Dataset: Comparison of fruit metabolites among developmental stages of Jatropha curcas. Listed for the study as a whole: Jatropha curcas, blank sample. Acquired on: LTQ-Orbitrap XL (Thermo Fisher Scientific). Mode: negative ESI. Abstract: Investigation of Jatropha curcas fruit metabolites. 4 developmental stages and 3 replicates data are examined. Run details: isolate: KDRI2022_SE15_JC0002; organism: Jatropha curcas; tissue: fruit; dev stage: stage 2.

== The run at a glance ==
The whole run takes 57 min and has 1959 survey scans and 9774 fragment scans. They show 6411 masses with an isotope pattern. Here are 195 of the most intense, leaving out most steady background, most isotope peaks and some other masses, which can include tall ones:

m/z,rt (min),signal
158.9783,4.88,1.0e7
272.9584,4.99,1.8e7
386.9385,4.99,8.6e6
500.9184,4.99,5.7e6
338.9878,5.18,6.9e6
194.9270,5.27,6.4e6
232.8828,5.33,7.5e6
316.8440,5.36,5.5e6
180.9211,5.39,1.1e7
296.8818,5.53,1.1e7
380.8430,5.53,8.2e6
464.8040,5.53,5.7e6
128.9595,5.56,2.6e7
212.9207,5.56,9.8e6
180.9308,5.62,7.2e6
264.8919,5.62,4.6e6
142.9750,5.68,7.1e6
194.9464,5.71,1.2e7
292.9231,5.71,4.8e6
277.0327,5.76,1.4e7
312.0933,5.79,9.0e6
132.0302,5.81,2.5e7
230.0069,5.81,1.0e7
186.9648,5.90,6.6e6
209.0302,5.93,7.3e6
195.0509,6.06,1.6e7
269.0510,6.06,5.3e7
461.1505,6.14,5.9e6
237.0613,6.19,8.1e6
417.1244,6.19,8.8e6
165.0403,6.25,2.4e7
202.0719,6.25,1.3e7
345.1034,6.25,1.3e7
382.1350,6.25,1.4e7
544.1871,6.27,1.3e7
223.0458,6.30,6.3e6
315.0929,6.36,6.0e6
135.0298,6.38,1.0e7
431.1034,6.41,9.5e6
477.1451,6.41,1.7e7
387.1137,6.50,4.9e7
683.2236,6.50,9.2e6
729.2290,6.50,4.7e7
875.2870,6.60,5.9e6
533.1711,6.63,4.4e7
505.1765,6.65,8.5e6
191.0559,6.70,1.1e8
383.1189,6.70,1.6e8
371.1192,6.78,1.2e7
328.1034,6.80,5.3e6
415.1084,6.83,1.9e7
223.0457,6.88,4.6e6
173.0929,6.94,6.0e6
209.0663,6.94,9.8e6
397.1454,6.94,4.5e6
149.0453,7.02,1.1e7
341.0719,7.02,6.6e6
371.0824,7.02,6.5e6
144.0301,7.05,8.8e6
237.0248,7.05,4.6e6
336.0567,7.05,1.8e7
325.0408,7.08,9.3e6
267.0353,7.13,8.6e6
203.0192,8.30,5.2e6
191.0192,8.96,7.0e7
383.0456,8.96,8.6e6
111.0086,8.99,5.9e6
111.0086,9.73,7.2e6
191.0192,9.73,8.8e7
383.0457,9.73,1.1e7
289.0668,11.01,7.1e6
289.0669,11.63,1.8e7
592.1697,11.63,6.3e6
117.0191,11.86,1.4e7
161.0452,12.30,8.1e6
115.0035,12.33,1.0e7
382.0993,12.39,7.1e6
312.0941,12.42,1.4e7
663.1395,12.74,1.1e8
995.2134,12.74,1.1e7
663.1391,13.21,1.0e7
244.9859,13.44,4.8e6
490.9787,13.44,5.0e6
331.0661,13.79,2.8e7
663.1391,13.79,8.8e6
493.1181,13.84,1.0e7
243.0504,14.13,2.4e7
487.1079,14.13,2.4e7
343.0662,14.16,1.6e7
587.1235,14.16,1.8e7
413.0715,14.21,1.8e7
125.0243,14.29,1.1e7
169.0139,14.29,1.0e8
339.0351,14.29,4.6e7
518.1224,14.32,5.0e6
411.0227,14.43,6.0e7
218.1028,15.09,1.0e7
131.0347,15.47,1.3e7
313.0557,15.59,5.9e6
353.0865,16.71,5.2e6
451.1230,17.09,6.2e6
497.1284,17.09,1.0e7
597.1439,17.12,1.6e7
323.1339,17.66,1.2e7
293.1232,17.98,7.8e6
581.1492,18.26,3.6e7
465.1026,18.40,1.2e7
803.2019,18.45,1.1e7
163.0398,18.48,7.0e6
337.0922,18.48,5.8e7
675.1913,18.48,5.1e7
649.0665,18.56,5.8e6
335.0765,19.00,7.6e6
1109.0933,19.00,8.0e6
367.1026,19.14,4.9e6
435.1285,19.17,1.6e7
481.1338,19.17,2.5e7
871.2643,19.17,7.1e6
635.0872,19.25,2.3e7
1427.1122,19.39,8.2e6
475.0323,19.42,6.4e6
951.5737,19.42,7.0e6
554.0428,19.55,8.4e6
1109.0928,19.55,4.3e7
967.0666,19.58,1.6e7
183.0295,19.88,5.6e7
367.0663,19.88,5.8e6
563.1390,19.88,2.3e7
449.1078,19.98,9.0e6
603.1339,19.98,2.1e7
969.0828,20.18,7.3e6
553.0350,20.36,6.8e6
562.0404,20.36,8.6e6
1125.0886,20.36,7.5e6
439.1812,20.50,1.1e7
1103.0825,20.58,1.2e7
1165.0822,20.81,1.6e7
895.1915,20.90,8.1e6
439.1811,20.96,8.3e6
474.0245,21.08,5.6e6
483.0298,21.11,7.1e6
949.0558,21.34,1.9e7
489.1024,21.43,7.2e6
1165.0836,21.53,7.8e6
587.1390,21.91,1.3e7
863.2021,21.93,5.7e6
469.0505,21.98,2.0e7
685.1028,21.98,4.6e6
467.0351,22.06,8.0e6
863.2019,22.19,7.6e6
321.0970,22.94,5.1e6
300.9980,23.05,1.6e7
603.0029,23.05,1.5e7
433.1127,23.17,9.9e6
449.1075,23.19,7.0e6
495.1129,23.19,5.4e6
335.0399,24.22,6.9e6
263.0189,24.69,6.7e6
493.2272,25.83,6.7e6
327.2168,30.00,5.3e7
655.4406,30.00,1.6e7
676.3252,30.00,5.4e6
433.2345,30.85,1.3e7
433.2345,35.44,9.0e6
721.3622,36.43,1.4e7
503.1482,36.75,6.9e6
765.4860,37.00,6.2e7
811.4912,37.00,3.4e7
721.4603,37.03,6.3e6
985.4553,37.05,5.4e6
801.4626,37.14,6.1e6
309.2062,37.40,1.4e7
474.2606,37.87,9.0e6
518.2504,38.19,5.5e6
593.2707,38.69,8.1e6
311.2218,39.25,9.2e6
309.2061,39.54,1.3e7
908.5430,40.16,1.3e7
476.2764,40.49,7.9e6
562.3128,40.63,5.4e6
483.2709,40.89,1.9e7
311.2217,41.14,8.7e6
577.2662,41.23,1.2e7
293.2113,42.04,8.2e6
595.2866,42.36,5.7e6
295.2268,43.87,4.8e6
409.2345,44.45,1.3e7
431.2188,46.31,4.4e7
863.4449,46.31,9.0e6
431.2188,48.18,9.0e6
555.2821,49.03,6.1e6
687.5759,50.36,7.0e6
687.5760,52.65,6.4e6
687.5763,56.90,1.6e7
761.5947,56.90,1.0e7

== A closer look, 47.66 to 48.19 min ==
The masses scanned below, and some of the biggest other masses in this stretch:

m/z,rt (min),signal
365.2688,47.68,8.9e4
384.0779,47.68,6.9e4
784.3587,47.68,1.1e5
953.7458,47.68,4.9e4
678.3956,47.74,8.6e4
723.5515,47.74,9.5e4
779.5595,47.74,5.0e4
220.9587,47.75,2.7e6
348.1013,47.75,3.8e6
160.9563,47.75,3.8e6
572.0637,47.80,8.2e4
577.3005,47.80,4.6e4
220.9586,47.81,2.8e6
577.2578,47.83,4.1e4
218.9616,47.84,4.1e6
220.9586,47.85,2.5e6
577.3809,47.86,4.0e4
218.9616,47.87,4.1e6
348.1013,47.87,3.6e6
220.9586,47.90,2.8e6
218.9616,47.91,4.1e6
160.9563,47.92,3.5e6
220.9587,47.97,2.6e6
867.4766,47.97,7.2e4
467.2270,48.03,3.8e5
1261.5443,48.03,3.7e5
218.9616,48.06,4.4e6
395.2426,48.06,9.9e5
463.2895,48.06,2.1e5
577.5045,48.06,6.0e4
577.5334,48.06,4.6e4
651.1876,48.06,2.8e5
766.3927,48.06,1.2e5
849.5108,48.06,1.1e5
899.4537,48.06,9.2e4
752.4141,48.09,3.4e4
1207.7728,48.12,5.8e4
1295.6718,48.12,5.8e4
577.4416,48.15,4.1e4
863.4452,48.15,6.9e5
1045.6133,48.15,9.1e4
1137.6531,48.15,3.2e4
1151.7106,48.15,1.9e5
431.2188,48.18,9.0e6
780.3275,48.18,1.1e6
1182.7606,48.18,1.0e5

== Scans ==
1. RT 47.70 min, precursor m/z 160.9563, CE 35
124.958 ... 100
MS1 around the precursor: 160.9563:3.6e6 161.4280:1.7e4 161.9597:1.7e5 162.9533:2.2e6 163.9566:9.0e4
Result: Reads as inorganic or metal-containing ion.

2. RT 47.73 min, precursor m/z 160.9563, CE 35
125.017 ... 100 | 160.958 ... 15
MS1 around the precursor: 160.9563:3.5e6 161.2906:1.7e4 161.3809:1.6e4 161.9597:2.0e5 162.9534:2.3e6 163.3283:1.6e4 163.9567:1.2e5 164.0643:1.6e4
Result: Best ion formula, uncertain: C6H3Cl2O-. May be an in-source fragment. Some main peaks are unassigned, so the spectrum may be mixed.

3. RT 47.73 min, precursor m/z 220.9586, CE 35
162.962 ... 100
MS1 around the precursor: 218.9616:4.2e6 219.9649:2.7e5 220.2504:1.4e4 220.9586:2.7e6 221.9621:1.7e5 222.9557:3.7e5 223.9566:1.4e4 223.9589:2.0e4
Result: Ion formula C8H5Cl2O3-; adduct and structure open. What was isolated is the M+2 isotope of that ion.

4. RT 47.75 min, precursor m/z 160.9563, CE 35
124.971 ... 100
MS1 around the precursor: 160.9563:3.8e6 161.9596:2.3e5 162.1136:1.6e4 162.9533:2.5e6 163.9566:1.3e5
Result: Best ion formula, uncertain: C6H3Cl2O-. May be an in-source fragment. Some main peaks are unassigned, so the spectrum may be mixed.

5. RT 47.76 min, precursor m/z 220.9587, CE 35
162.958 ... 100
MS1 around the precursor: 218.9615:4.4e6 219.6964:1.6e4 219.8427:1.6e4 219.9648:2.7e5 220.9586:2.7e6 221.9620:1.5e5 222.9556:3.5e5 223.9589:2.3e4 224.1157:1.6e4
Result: Ion formula C8H5Cl2O3-; adduct and structure open. What was isolated is the M+2 isotope of that ion.

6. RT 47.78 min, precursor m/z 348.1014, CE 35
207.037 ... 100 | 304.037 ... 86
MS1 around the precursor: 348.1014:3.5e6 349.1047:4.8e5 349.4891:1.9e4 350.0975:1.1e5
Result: [M-H]- of C16H19N3O4S; a weak lead is Ampicillin, CC1(C)SC2C(NC(=O)C(N)c3ccccc3)C(=O)N2C1C(=O)O or something close to it. This scan alone may not settle the call.
Fragment ions:
  304.037 C13H10N3O4S- loss of C3H8

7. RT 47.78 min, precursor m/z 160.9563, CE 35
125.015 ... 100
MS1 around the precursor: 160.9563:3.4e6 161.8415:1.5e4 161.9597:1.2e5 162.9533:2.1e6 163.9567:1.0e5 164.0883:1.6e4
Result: Best ion formula, uncertain: C6H3Cl2O-. May be an in-source fragment. Some main peaks are unassigned, so the spectrum may be mixed.

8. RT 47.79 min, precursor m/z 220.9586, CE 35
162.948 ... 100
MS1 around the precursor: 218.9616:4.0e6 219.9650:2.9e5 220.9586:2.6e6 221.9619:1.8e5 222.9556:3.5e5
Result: Ion formula C8H5Cl2O3-; adduct and structure open. What was isolated is the M+2 isotope of that ion.

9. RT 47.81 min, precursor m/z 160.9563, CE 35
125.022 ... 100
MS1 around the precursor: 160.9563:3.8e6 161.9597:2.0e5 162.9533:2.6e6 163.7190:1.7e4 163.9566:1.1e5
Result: Best ion formula, uncertain: C6H3Cl2O-. May be an in-source fragment. Some main peaks are unassigned, so the spectrum may be mixed.

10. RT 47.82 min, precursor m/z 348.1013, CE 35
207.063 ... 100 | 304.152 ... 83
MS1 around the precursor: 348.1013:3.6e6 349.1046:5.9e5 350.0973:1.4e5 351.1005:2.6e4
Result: Best ion formula, uncertain: C16H18N3O4S-. This scan alone may not settle the call. Some main peaks are unassigned, so the spectrum may be mixed.

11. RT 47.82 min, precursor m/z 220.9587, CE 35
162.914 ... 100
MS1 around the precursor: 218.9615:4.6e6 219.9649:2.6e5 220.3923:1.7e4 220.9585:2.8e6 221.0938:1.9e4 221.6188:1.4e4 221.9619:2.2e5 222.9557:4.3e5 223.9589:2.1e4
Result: Ion formula C8H5Cl2O3-; adduct and structure open. What was isolated is the M+2 isotope of that ion.

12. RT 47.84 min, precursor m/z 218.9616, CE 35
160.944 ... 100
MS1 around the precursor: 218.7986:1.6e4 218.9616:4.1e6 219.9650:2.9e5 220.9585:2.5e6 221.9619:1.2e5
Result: Best ion formula, uncertain: C8H5Cl2O3-. This scan alone may not settle the call. Some main peaks are unassigned, so the spectrum may be mixed.

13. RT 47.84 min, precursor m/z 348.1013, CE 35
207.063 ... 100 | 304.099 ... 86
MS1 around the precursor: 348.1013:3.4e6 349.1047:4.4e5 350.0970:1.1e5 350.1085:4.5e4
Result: Best ion formula, uncertain: C16H18N3O4S-. This scan alone may not settle the call. Some main peaks are unassigned, so the spectrum may be mixed.

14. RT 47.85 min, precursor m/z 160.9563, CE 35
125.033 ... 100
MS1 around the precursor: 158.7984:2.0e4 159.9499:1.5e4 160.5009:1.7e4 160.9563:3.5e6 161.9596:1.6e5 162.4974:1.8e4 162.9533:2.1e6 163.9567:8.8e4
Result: Best ion formula, uncertain: C6H3Cl2O-. May be an in-source fragment. Some main peaks are unassigned, so the spectrum may be mixed.

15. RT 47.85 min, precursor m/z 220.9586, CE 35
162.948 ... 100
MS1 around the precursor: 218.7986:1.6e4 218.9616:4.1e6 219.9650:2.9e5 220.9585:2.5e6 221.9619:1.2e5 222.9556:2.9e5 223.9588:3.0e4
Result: Ion formula C8H5Cl2O3-; adduct and structure open. What was isolated is the M+2 isotope of that ion.

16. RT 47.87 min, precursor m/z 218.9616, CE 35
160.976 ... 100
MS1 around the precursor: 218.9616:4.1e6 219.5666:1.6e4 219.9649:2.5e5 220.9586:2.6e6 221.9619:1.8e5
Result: Best ion formula, uncertain: C8H5Cl2O3-. This scan alone may not settle the call. Some main peaks are unassigned, so the spectrum may be mixed.

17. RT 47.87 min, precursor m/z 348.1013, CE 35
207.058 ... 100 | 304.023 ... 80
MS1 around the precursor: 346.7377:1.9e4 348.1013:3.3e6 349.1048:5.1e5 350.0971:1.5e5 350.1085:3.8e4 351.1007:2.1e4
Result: [M-H]- of C16H19N3O4S; a weak lead is Ampicillin, CC1(C)SC2C(NC(=O)C(N)c3ccccc3)C(=O)N2C1C(=O)O or something close to it.
Structure candidates for C16H19N3O4S [M-H]-, most likely first:
  Ampicillin, CC1(C)SC2C(NC(=O)C(N)c3ccccc3)C(=O)N2C1C(=O)O 49%
  Penicillin T, CC1(C)SC2C(NC(=O)Cc3ccc(N)cc3)C(=O)N2C1C(=O)O 3%
  something else 48%
Fragment ions:
  207.058 C13H7N2O-

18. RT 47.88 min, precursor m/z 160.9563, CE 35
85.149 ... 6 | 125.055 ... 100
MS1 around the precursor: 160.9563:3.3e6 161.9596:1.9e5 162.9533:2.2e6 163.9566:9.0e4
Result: Best ion formula, uncertain: C6H3Cl2O-. May be an in-source fragment. Some main peaks are unassigned, so the spectrum may be mixed.

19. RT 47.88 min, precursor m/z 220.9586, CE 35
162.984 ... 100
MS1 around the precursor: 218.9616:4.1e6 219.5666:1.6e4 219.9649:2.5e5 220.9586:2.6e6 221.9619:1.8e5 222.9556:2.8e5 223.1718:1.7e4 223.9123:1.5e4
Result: Best ion formula, uncertain: C8H5Cl2O3-. What was isolated is the M+2 isotope of that ion.

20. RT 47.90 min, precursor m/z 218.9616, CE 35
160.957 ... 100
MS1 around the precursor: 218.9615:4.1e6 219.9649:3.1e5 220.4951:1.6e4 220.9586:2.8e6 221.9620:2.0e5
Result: Ion formula C8H5Cl2O3-; adduct and structure open.
Fragment ions:
  160.957 C6H3Cl2O- loss of C2H2O2

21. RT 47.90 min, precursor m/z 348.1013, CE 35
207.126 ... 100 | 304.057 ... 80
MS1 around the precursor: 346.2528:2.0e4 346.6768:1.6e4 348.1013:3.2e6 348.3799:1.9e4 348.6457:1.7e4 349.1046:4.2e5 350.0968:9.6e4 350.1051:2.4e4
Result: Best ion formula, uncertain: C16H18N3O4S-. This scan alone may not settle the call.

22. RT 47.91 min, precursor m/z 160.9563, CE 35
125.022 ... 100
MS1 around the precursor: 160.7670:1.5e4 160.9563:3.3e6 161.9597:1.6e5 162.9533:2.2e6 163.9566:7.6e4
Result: Best ion formula, uncertain: C6H3Cl2O-. May be an in-source fragment. Some main peaks are unassigned, so the spectrum may be mixed.

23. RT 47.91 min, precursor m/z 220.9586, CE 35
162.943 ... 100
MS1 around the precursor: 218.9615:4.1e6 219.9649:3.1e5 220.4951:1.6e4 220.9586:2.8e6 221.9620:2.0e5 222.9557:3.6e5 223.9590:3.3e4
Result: Best ion formula, uncertain: C8H5Cl2O3-. What was isolated is the M+2 isotope of that ion.

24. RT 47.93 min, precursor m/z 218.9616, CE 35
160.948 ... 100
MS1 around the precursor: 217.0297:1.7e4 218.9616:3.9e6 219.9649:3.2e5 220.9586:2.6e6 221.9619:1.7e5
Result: Best ion formula, uncertain: C8H5Cl2O3-. Some main peaks are unassigned, so the spectrum may be mixed.

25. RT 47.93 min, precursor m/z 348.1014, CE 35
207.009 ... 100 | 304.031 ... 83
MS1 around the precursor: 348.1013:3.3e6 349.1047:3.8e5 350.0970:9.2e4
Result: [M-H]- of C16H19N3O4S; a weak lead is Ampicillin, CC1(C)SC2C(NC(=O)C(N)c3ccccc3)C(=O)N2C1C(=O)O or something close to it. This scan alone may not settle the call.

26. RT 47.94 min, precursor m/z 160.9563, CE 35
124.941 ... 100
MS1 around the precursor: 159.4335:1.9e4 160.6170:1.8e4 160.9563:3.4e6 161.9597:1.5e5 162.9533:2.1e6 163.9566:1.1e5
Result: Reads as inorganic or metal-containing ion.

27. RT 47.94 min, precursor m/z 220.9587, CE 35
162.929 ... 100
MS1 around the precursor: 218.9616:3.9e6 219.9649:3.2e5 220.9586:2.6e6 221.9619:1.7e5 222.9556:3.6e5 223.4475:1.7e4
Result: Ion formula C8H5Cl2O3-; adduct and structure open. What was isolated is the M+2 isotope of that ion.

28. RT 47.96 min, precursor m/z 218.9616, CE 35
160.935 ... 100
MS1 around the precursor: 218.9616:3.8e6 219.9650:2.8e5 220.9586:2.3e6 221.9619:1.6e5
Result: Best ion formula, uncertain: C8H5Cl2O3-. Some main peaks are unassigned, so the spectrum may be mixed.

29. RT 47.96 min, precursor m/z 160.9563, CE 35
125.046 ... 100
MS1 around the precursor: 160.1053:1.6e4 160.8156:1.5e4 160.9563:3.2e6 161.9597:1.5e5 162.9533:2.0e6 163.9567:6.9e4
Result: Best ion formula, uncertain: C6H3Cl2O-. May be an in-source fragment. Some main peaks are unassigned, so the spectrum may be mixed.

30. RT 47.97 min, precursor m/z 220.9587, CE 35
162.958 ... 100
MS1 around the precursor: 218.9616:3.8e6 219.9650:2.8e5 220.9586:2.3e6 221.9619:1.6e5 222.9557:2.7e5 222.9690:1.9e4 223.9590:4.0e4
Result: Ion formula C8H5Cl2O3-; adduct and structure open. What was isolated is the M+2 isotope of that ion.

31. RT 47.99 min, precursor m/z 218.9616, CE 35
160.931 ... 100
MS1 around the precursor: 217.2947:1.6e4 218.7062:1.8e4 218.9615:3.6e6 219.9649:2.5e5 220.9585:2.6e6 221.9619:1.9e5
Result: Best ion formula, uncertain: C8H5Cl2O3-. Some main peaks are unassigned, so the spectrum may be mixed.

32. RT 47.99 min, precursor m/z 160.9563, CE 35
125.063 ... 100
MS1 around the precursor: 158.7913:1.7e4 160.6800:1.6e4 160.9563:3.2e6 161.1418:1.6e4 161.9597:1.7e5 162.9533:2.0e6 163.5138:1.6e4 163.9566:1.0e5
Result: Best ion formula, uncertain: C6H3Cl2O-. May be an in-source fragment. Some main peaks are unassigned, so the spectrum may be mixed.

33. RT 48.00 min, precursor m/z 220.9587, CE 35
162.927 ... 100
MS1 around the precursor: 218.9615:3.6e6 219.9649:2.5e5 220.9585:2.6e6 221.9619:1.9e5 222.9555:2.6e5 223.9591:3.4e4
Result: Ion formula C8H5Cl2O3-; adduct and structure open. What was isolated is the M+2 isotope of that ion.

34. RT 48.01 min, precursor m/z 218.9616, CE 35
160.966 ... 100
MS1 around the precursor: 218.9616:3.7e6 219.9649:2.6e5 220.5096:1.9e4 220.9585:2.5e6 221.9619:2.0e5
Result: Best ion formula, uncertain: C8H5Cl2O3-. Some main peaks are unassigned, so the spectrum may be mixed.

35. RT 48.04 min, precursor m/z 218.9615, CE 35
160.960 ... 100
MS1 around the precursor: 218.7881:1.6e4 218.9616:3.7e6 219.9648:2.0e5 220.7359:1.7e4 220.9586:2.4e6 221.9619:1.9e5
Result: Ion formula C8H5Cl2O3-; adduct and structure open. This scan alone may not settle the call. Some main peaks are unassigned, so the spectrum may be mixed.

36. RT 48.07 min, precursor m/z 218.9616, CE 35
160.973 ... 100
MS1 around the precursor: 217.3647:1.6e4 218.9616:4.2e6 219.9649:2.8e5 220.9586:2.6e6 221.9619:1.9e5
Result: Ion formula C8H5Cl2O3-; adduct and structure open. This scan alone may not settle the call. Some main peaks are unassigned, so the spectrum may be mixed.

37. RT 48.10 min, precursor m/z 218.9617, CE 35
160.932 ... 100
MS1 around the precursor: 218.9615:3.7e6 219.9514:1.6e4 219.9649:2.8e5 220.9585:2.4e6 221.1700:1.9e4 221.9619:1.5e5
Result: Best ion formula, uncertain: C8H5Cl2O3-. Some main peaks are unassigned, so the spectrum may be mixed.

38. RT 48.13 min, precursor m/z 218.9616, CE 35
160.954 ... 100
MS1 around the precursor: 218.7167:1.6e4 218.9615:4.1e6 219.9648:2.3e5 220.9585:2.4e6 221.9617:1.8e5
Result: Ion formula C8H5Cl2O3-; adduct and structure open. Some main peaks are unassigned, so the spectrum may be mixed.

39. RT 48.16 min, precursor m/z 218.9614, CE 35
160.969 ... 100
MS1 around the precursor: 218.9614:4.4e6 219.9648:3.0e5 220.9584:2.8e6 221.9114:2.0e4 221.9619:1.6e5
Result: Ion formula C8H5Cl2O3-; adduct and structure open. This scan alone may not settle the call. Some main peaks are unassigned, so the spectrum may be mixed.

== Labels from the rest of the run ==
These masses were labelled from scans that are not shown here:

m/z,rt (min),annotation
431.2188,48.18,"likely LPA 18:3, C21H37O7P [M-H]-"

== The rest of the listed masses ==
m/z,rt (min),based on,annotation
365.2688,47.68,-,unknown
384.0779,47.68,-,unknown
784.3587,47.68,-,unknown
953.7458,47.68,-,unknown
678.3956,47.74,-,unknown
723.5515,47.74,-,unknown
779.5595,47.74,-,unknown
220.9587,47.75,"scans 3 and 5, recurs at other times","perhaps an isotope peak of C8H5Cl2O3- (perhaps background, or a peak's tail)"
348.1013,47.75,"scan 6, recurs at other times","tentatively Ampicillin or an isomer, C16H19N3O4S [M-H]- (perhaps background, or a peak's tail)"
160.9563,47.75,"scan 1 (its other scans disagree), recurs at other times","probably an inorganic or metal-containing ion (perhaps background, or a peak's tail)"
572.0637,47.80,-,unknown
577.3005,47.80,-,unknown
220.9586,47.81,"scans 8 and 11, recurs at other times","perhaps an isotope peak of C8H5Cl2O3- (perhaps background, or a peak's tail)"
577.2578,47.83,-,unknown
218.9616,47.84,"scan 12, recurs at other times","tentatively C8H5Cl2O3- (the spectrum may be mixed) (perhaps background, or a peak's tail)"
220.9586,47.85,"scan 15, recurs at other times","perhaps an isotope peak of C8H5Cl2O3- (perhaps background, or a peak's tail)"
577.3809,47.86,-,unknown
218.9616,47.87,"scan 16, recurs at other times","tentatively C8H5Cl2O3- (the spectrum may be mixed) (perhaps background, or a peak's tail)"
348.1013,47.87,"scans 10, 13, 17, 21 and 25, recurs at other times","tentatively Ampicillin or an isomer, C16H19N3O4S [M-H]- (perhaps background, or a peak's tail)"
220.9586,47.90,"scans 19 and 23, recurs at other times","perhaps an isotope peak of C8H5Cl2O3- (perhaps background, or a peak's tail)"
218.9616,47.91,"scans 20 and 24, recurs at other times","C8H5Cl2O3- (perhaps background, or a peak's tail)"
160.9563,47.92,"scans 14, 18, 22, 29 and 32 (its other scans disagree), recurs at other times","tentatively C6H3Cl2O- (the spectrum may be mixed) (perhaps background, or a peak's tail)"
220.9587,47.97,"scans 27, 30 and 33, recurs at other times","perhaps an isotope peak of C8H5Cl2O3- (perhaps background, or a peak's tail)"
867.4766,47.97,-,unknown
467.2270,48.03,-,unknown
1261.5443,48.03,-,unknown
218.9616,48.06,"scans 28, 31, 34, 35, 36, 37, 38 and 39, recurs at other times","tentatively C8H5Cl2O3- (the spectrum may be mixed) (perhaps background, or a peak's tail)"
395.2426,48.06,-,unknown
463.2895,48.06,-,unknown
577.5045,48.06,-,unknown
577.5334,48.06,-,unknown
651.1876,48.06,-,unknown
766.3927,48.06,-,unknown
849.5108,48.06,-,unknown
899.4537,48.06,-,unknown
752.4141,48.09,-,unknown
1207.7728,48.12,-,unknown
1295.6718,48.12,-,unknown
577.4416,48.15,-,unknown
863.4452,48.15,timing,probably [2M-H]- of the molecule that gives 431.2188 (likely LPA 18:3)
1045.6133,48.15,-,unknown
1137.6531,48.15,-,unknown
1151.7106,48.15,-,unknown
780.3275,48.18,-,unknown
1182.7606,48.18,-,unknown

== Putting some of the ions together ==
- At 48.18 min, 2 masses probably come from one molecule, likely LPA 18:3 (C21H37O7P): 431.2188 [M-H]- and 863.4452 [2M-H]-.